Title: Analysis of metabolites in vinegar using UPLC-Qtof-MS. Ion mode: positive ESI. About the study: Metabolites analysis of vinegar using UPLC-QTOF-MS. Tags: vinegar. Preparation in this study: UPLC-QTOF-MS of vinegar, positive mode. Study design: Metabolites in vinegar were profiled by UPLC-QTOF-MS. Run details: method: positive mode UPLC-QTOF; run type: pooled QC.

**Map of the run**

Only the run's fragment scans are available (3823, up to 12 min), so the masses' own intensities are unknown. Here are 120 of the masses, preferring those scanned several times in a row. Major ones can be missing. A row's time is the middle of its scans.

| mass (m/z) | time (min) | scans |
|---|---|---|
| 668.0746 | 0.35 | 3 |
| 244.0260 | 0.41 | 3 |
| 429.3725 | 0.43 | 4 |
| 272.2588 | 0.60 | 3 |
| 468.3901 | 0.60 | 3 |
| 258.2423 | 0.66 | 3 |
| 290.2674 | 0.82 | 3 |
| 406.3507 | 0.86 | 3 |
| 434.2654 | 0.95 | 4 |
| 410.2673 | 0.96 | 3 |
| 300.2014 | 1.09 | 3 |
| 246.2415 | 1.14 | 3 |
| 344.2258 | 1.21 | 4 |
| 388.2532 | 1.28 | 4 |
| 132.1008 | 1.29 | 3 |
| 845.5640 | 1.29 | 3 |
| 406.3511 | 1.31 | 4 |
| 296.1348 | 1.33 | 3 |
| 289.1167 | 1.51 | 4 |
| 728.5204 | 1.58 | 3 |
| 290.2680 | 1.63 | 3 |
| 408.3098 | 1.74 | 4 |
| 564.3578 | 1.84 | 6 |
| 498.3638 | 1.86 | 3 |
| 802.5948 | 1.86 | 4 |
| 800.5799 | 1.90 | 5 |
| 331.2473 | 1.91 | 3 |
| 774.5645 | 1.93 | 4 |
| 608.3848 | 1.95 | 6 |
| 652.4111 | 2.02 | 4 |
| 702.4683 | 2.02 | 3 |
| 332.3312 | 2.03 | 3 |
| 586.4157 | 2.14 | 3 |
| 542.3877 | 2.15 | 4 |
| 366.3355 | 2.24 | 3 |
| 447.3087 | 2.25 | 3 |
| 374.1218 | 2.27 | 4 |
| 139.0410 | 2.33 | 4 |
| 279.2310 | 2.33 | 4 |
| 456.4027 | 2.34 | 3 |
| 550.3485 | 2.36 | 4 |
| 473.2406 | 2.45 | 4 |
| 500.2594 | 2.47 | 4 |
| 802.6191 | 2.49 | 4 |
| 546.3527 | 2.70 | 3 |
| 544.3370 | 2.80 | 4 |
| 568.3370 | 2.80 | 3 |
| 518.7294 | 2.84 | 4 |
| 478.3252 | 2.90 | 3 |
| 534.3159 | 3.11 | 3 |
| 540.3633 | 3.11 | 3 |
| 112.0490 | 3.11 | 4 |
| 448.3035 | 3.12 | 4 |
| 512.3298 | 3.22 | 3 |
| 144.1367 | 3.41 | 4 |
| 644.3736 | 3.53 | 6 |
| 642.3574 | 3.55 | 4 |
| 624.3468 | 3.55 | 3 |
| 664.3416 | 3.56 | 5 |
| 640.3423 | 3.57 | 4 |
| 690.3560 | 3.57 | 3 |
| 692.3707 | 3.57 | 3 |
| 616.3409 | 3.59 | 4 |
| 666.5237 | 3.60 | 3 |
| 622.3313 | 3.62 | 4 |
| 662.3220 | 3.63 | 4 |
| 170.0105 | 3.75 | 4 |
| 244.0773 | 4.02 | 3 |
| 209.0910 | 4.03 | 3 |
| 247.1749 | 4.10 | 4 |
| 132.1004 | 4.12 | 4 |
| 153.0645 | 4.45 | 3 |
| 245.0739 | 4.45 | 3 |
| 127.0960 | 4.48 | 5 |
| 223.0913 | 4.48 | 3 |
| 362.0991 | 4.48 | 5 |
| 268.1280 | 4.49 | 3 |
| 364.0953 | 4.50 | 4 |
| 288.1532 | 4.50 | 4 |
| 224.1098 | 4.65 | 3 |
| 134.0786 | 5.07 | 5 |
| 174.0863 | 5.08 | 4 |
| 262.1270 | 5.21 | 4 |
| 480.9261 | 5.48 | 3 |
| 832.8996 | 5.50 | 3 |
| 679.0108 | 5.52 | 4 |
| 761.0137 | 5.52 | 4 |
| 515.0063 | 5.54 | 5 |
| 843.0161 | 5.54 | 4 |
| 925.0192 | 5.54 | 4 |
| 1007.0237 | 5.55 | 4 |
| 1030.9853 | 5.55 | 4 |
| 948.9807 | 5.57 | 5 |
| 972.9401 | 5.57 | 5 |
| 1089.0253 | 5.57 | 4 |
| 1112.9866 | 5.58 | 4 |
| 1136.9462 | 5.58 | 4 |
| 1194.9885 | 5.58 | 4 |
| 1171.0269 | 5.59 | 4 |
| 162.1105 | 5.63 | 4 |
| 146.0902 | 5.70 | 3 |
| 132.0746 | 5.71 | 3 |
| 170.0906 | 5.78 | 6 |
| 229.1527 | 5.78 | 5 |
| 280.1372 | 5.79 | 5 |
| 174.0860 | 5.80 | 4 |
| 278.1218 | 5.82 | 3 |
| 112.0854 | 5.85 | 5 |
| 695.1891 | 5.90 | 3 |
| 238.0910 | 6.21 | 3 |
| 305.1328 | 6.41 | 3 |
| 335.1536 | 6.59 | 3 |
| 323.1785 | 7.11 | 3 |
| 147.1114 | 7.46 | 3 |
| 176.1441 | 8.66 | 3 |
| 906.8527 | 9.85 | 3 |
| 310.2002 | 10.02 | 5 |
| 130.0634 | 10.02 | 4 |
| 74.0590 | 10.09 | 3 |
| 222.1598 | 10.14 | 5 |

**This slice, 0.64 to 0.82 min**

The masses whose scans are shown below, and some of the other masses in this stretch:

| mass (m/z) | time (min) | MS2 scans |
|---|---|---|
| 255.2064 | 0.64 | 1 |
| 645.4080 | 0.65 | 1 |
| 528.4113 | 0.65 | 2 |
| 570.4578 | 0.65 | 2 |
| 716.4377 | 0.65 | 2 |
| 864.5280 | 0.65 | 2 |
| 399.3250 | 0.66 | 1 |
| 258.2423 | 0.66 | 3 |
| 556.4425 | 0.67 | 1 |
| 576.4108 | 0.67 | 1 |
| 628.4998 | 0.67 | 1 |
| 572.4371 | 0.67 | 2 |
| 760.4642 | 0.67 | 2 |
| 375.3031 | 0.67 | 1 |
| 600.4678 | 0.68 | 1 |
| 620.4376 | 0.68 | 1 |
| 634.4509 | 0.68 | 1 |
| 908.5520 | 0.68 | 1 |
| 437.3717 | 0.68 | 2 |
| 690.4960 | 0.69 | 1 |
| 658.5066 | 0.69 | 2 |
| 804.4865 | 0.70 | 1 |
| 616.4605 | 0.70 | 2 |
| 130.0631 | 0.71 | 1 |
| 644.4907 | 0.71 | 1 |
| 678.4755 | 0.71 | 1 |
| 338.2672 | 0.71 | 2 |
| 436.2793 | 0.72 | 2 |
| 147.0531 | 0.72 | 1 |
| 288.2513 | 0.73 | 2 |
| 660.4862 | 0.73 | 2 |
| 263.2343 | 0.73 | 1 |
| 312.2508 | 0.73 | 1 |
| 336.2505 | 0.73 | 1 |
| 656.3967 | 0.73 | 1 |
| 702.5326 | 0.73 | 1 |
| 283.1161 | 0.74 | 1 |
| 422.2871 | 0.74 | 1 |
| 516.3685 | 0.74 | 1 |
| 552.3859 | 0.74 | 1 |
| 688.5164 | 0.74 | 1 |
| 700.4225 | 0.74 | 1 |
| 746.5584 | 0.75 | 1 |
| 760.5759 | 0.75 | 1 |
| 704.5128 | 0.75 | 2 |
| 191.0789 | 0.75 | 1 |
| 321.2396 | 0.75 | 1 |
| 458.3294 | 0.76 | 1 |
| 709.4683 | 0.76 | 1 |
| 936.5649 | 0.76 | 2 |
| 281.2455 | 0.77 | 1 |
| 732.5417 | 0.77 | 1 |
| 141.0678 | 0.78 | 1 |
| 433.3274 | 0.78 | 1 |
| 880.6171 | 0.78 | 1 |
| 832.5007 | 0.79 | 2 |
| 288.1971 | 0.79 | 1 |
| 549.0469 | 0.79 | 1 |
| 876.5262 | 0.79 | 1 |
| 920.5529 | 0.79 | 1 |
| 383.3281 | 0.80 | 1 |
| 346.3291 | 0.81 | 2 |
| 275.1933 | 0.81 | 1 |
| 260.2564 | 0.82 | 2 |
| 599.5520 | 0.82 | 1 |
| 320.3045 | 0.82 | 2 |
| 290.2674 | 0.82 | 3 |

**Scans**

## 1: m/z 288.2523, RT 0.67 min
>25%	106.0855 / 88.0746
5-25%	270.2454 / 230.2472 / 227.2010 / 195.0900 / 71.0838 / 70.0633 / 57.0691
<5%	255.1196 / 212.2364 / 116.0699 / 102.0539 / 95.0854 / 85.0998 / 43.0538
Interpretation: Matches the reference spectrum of Lauryl diethanolamide. Formula C16H33NO3, ion [M+H]+, structure CCCCCCCCCCCC(=O)N(CCO)CCO. Chain isomers are possible.
Assigned peaks:
57.0691: C4H9+
70.0633: C4H8N+
71.0838: C5H11+
85.0998: C6H13+
88.0746: C4H10NO+
95.0854: C7H11+
106.0855: C4H12NO2+
227.2010: C14H27O2+ (C2H7NO lost)

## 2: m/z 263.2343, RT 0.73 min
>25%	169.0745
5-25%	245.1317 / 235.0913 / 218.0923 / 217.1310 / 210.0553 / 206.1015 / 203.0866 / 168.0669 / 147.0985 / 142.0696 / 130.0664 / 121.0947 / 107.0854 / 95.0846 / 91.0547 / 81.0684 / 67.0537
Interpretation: Best ion formula, uncertain: C18H31O+. Possibly formed in the source. Some main peaks are unassigned, so the spectrum may be mixed.

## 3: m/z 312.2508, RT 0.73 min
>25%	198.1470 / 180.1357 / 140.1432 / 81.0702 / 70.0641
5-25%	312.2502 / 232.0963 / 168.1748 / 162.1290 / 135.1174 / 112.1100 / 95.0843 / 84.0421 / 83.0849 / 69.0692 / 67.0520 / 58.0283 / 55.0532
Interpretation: Best ion formula, uncertain: C16H35NNaO3+. This ion alone may not settle the call.
Assigned peaks:
55.0532: C4H7+
58.0283: C2H4NO+
69.0692: C5H9+
70.0641: C4H8N+
81.0702: C6H9+
83.0849: C6H11+
112.1100: C7H14N+
135.1174: C10H15+
140.1432: C9H18N+
168.1748: C11H22N+
180.1357: C9H19NNaO+
198.1470: C9H21NNaO2+
312.2502: precursor

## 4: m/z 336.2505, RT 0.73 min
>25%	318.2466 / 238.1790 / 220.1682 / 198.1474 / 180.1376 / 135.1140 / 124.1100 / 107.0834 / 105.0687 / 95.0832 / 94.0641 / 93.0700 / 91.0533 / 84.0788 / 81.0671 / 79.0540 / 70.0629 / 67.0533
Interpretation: Formula candidates: C20H34NO3+ 0.71. If C20H34NO3+: peaks explained: 238.1790 C14H24NO2+, 220.1682 C14H22NO+, 198.1474 C11H20NO2+, 180.1376 C11H18NO+, 124.1100 C8H14N+, 107.0834 C8H11+, 105.0687 C8H9+, 95.0832 C7H11+, 94.0641 C6H8N+, 93.0700 C7H9+, 91.0533 C7H7+, 84.0788 C5H10N+, 79.0540 C6H7+, 70.0629 C4H8N+, 67.0533 C5H7+. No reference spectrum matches.

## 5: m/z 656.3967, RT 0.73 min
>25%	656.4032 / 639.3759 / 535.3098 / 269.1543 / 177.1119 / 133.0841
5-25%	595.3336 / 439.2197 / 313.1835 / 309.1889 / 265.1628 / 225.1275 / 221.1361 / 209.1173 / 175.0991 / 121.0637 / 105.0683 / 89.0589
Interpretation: Neutral losses: NH3 to 639.3759. By mass alone: 89.0589 C4H9O2+. Often a marker: 89.0589 (polyethylene glycol unit); isomers are possible. Formula candidates: C34H58NO11+ 0.15. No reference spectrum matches.

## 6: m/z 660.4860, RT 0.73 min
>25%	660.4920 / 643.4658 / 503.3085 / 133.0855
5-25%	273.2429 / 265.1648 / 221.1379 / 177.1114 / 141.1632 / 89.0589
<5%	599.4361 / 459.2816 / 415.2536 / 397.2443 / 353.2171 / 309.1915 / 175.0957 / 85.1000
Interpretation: Likely formula C32H66O12 ([M+NH4]+, ion C32H70NO12+).
Assigned peaks:
89.0589: C4H9O2+
133.0855: C6H13O3+
141.1632: C10H21+
177.1114: C8H17O4+
221.1379: C10H21O5+
265.1648: C12H25O6+
353.2171: C16H33O8+
459.2816: C20H43O11+
503.3085: C22H47O12+
643.4658: C32H67O12+ (NH3 lost)
660.4920: precursor
Chance of each structure for C32H66O12 [M+NH4]+:
CCCCCCCCCCOCCOCCOCCOCCOCCOCCOCCOCCOCCOCCOCCO 44%
other 56%

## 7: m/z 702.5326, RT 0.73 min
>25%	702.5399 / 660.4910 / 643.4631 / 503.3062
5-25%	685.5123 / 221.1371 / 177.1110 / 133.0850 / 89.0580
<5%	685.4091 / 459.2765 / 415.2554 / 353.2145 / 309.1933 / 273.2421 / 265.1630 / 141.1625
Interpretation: Neutral losses: NH3 to 685.5123, C3H6 to 660.4910, C3H9N to 643.4631. By mass alone: 89.0580 C4H9O2+. Formula candidates: C39H77NO7P+ 0.14. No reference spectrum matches.

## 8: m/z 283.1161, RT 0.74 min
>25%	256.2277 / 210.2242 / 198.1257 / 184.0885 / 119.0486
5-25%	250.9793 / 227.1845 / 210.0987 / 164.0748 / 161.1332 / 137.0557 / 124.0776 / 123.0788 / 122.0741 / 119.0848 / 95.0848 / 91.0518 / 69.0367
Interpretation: Best ion formula, uncertain: C14H19O6+.
Assigned peaks:
91.0518: C7H7+
95.0848: C7H11+
119.0486: C8H7O+
119.0848: C9H11+
123.0788: C8H11O+
161.1332: C12H17+

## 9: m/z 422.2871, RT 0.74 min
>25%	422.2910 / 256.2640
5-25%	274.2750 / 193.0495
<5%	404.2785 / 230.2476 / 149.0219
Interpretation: Formula candidates: C24H40NO5+ 0.90. If right, neutral C24H39NO5, [M+H]+. If C24H40NO5+: assigned ions: 274.2750 C16H36NO2+, 256.2640 C16H34NO+, 193.0495 C10H9O4+. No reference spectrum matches.

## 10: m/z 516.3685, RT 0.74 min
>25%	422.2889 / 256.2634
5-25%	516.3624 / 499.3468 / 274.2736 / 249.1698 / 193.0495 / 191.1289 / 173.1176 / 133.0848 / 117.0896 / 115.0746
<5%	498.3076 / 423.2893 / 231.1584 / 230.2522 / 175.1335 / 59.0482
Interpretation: Formula candidates: C28H54NO5S+ 0.36; C31H50NO5+ 0.12. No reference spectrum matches.

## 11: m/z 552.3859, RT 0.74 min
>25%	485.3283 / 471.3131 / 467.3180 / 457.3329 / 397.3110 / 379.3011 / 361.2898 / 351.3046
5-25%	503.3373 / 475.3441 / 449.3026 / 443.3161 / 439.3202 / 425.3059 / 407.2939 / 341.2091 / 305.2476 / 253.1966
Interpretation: Likely formula C31H50O7 ([M+NH4]+, ion C31H54NO7+).
Assigned peaks:
305.2476: C20H33O2+
361.2898: C20H41O5+
379.3011: C20H43O6+
425.3059: C28H41O3+
439.3202: C29H43O3+
443.3161: C28H43O4+
449.3026: C30H41O3+
457.3329: C29H45O4+
467.3180: C30H43O4+
471.3131: C29H43O5+
475.3441: C29H47O5+ (C2H7NO2 lost)
485.3283: C30H45O5+
503.3373: C30H47O6+

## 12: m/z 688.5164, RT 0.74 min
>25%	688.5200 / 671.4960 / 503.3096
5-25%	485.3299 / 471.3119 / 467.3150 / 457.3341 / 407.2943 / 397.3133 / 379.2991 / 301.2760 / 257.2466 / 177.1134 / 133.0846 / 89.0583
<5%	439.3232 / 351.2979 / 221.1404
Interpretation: Best ion formula, uncertain: C34H74NO12+. The call may need more than this one scan.
Assigned peaks:
89.0583: C4H9O2+
133.0846: C6H13O3+
257.2466: C16H33O2+
379.2991: C20H43O6+
439.3232: C22H47O8+
471.3119: C22H47O10+
485.3299: C23H49O10+
671.4960: C34H71O12+ (NH3 lost)
688.5200: precursor

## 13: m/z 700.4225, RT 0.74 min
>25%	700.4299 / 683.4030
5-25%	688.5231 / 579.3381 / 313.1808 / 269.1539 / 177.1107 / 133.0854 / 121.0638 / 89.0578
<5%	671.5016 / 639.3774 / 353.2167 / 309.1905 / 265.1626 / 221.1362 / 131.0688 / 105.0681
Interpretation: By mass alone: 89.0578 C4H9O2+. Formula candidates: C36H62NO12+ 0.13. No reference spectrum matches.

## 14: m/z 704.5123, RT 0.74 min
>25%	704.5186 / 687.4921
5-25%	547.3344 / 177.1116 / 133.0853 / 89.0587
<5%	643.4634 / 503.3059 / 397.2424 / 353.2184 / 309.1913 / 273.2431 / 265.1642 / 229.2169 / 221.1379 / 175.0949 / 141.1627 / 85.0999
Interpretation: Likely formula C34H70O13 ([M+NH4]+, ion C34H74NO13+).
Assigned peaks:
89.0587: C4H9O2+
133.0853: C6H13O3+
141.1627: C10H21+
177.1116: C8H17O4+
221.1379: C10H21O5+
265.1642: C12H25O6+
547.3344: C24H51O13+
687.4921: C34H71O13+ (NH3 lost)
704.5186: precursor
Chance of each structure for C34H70O13 [M+NH4]+:
CCCCCCCCCCOCCOCCOCCOCCOCCOCCOCCOCCOCCOCCOCCOCCO 45%
other 55%

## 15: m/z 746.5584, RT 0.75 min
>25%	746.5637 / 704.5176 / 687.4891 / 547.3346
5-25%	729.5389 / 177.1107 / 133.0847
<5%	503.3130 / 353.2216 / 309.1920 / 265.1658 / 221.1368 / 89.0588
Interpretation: Best ion formula, uncertain: C37H80NO13+. The call may need more than this one scan.

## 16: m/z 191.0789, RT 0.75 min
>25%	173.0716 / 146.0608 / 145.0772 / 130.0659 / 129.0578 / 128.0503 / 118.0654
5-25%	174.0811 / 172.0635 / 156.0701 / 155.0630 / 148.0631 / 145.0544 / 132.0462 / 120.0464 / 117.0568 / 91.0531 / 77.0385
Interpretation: Likely formula C10H10N2O2 ([M+H]+, ion C10H11N2O2+).
Assigned peaks:
77.0385: C6H5+
91.0531: C7H7+
118.0654: C8H8N+ (C2H3NO2 lost)
128.0503: C9H6N+ (CH5NO2 lost)
130.0659: C9H8N+ (CH3NO2 lost)
146.0608: C9H8NO+ (CH3NO lost)
173.0716: C10H9N2O+ (H2O lost)

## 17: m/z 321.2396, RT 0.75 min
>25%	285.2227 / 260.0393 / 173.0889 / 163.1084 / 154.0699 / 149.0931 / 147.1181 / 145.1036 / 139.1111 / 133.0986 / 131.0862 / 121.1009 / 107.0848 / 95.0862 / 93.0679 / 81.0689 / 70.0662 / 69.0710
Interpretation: By mass alone: 95.0862 C7H11+, 70.0662 C4H8N+, 69.0710 C5H9+. Often a marker: 70.0662 (proline immonium); isomers are possible. No confident formula. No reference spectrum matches.

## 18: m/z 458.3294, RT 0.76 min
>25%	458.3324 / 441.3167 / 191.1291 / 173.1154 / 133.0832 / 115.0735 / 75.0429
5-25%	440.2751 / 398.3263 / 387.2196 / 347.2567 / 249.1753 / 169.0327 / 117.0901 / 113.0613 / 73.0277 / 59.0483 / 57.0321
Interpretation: By mass alone: 75.0429 C3H7O2+, 73.0277 C3H5O2+, 59.0483 C3H7O+, 57.0321 C3H5O+. No confident formula. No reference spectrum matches.

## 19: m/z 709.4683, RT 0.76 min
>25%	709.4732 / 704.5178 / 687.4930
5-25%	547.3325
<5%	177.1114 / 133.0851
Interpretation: Comes out with scan 14, and together they fit one molecule, C34H70O13, as [M+NH4]+ there and [M+Na]+ here. So this ion is probably C34H70NaO13+.

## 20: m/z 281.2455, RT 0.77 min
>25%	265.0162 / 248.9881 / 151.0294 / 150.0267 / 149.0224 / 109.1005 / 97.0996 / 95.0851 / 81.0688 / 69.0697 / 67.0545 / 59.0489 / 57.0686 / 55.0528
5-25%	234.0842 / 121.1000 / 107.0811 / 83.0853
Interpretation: Ion formula C18H33O2+; adduct and structure open.
Assigned peaks:
55.0528: C4H7+
57.0686: C4H9+
59.0489: C3H7O+
67.0545: C5H7+
69.0697: C5H9+
81.0688: C6H9+
83.0853: C6H11+
95.0851: C7H11+
97.0996: C7H13+
109.1005: C8H13+
121.1000: C9H13+

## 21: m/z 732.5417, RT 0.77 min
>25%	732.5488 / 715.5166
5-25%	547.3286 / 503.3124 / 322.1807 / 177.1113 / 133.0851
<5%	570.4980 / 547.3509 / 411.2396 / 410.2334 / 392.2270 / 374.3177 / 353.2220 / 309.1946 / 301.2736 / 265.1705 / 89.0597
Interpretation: [M+NH4]+ of C36H74O13; a weak lead is CCCCCCCCCCCCOCCOCCOCCOCCOCCOCCOCCOCCOCCOCCOCCOCCO or something close to it.
Assigned peaks:
89.0597: C4H9O2+
133.0851: C6H13O3+
177.1113: C8H17O4+
301.2736: C18H37O3+
353.2220: C27H29+
392.2270: C18H34NO8+
547.3286: C24H51O13+
715.5166: C36H75O13+ (NH3 lost)
732.5488: precursor

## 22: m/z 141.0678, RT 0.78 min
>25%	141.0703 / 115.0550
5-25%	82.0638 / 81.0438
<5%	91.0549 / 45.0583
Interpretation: Best ion formula, uncertain: C11H9+.
Assigned peaks:
91.0549: C7H7+ (C4H2 lost)
115.0550: C9H7+ (C2H2 lost)
141.0703: precursor
Chance of each structure for C11H10O [M+H-H2O]+:
1-naphthalenemethanol, OCc1cccc2ccccc12 36%
2-naphthalenemethanol, OCc1ccc2ccccc2c1 9%
other 55%

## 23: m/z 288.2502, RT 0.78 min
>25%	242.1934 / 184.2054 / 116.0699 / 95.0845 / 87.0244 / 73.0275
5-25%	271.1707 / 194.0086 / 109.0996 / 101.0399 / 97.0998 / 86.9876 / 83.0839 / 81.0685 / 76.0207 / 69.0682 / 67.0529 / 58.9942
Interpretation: Best ion formula, uncertain: C16H34NO3+.
Assigned peaks:
67.0529: C5H7+
69.0682: C5H9+
73.0275: C3H5O2+
81.0685: C6H9+
83.0839: C6H11+
95.0845: C7H11+
97.0998: C7H13+
109.0996: C8H13+
116.0699: C5H10NO2+
184.2054: C12H26N+

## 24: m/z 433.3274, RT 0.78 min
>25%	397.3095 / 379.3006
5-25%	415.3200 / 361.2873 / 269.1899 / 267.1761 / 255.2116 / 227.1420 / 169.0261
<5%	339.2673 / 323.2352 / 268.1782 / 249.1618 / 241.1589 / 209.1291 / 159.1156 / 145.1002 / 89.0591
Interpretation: Ion formula C27H45O4+; adduct and structure open.
Assigned peaks:
145.1002: C11H13+
227.1420: C16H19O+
255.2116: C19H27+
339.2673: C24H35O+
361.2873: C27H37+
379.3006: C27H39O+ (3 H2O lost)
397.3095: C27H41O2+ (2 H2O lost)
415.3200: C27H43O3+ (H2O lost)
Chance of each structure for C27H44O4 [M+H]+:
7alpha,12alpha,25-Trihydroxycholest-4-en-3-one, CC(CCCC(C)(C)O)C1CCC2C3C(O)CC4=CC(=O)CCC4(C)C3CC(O)C12C 26%
other 74%

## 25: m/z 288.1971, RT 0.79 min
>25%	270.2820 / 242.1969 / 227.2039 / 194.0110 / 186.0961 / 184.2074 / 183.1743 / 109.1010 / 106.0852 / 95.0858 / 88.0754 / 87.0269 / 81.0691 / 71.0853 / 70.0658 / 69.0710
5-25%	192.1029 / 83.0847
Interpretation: [M+H]+ of C15H29NO2S; a weak lead is 2-undecyl-1,3-thiazolidine-4-carboxylic Acid, CCCCCCCCCCCC1NC(C(=O)O)CS1 or something close to it.
Assigned peaks:
69.0710: C5H9+
70.0658: C4H8N+
71.0853: C5H11+
81.0691: C6H9+
83.0847: C6H11+
87.0269: C4H7S+
88.0754: C4H10NO+
95.0858: C7H11+
106.0852: C4H12NO2+
109.1010: C8H13+
183.1743: C12H23O+
192.1029: C8H18NO2S+ (C7H12 lost)

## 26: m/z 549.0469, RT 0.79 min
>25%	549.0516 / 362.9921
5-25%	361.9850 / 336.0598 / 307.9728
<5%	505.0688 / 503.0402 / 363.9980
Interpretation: Formula candidates: C15H23N2O16P2+ 0.14. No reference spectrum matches.

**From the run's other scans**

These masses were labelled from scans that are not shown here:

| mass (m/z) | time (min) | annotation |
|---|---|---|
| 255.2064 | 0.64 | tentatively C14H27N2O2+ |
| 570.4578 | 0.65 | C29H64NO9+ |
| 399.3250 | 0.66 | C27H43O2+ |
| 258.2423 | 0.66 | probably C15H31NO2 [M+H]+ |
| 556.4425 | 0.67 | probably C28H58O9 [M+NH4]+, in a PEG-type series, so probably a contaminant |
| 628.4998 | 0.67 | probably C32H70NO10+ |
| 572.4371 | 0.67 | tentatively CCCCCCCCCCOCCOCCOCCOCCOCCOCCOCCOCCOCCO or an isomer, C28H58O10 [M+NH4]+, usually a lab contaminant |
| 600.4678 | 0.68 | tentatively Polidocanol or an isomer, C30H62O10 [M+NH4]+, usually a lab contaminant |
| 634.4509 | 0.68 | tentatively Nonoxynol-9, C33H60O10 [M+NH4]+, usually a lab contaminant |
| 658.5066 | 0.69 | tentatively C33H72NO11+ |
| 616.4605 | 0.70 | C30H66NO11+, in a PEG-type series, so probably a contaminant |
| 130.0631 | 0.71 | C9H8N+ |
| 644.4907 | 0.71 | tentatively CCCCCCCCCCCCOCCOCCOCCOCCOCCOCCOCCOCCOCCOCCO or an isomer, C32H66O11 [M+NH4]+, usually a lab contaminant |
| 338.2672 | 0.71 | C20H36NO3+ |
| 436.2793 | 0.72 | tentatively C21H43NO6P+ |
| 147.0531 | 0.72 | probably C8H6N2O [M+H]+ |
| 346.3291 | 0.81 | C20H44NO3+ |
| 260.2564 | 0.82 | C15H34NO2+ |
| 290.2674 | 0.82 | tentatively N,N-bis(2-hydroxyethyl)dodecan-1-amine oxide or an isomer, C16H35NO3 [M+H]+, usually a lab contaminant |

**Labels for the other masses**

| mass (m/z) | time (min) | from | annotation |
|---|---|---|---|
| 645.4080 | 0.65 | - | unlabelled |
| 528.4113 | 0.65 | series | probably an ethoxylated polymer, one of a series 44.026 Da apart in neutral mass |
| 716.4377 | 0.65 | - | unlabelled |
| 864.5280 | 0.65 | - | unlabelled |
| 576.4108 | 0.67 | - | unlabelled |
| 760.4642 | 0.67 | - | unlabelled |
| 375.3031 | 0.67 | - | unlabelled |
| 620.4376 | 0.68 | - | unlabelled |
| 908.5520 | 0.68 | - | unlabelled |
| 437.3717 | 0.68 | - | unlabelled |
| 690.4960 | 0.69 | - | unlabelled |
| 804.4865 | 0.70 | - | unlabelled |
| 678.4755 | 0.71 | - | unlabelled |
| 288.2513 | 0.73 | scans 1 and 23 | putatively Lauryl diethanolamide or an isomer, C16H33NO3 [M+H]+, usually a lab contaminant |
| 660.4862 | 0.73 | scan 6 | probably C32H66O12 [M+NH4]+, in a PEG-type series, so probably a contaminant |
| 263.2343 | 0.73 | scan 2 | tentatively C18H31O+ (the spectrum may be mixed) |
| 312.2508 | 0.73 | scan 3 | tentatively C16H35NNaO3+ |
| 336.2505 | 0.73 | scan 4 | unlabelled |
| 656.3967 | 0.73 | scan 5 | unlabelled |
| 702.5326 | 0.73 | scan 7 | unlabelled |
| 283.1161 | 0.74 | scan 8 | tentatively C14H19O6+ |
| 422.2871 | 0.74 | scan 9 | unlabelled |
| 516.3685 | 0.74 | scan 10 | unlabelled |
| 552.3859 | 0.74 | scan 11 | probably C31H50O7 [M+NH4]+ |
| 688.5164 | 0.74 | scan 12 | tentatively C34H74NO12+ |
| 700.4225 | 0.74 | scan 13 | unlabelled |
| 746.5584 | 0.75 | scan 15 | tentatively C37H80NO13+ |
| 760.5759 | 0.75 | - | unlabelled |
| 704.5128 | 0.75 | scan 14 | probably C34H70O13 [M+NH4]+, in a PEG-type series, so probably a contaminant |
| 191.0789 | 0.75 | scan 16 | probably C10H10N2O2 [M+H]+ |
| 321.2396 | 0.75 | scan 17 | unlabelled |
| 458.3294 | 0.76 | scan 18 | unlabelled |
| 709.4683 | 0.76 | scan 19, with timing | probably [M+Na]+ of the molecule that gives 704.5128 (C34H70O13), in a PEG-type series, so probably a contaminant |
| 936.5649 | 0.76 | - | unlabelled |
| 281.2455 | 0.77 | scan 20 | C18H33O2+ |
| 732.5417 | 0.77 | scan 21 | tentatively CCCCCCCCCCCCOCCOCCOCCOCCOCCOCCOCCOCCOCCOCCOCCOCCO or an isomer, C36H74O13 [M+NH4]+, usually a lab contaminant |
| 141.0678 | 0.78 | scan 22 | tentatively C11H9+ |
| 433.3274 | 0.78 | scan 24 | C27H45O4+ |
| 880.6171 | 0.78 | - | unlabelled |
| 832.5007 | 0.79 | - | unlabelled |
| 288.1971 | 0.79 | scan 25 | tentatively 2-undecyl-1,3-thiazolidine-4-carboxylic Acid or an isomer, C15H29NO2S [M+H]+ |
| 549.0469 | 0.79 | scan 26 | unlabelled |
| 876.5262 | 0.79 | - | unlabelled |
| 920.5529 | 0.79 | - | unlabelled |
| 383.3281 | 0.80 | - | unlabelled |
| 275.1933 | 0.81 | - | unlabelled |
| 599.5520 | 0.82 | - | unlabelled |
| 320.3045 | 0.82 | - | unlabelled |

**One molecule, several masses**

- At 0.75 min, 2 masses probably come from one molecule, C34H70O13, in a PEG-type series, so probably a contaminant: 704.5128 [M+NH4]+ and 709.4683 [M+Na]+.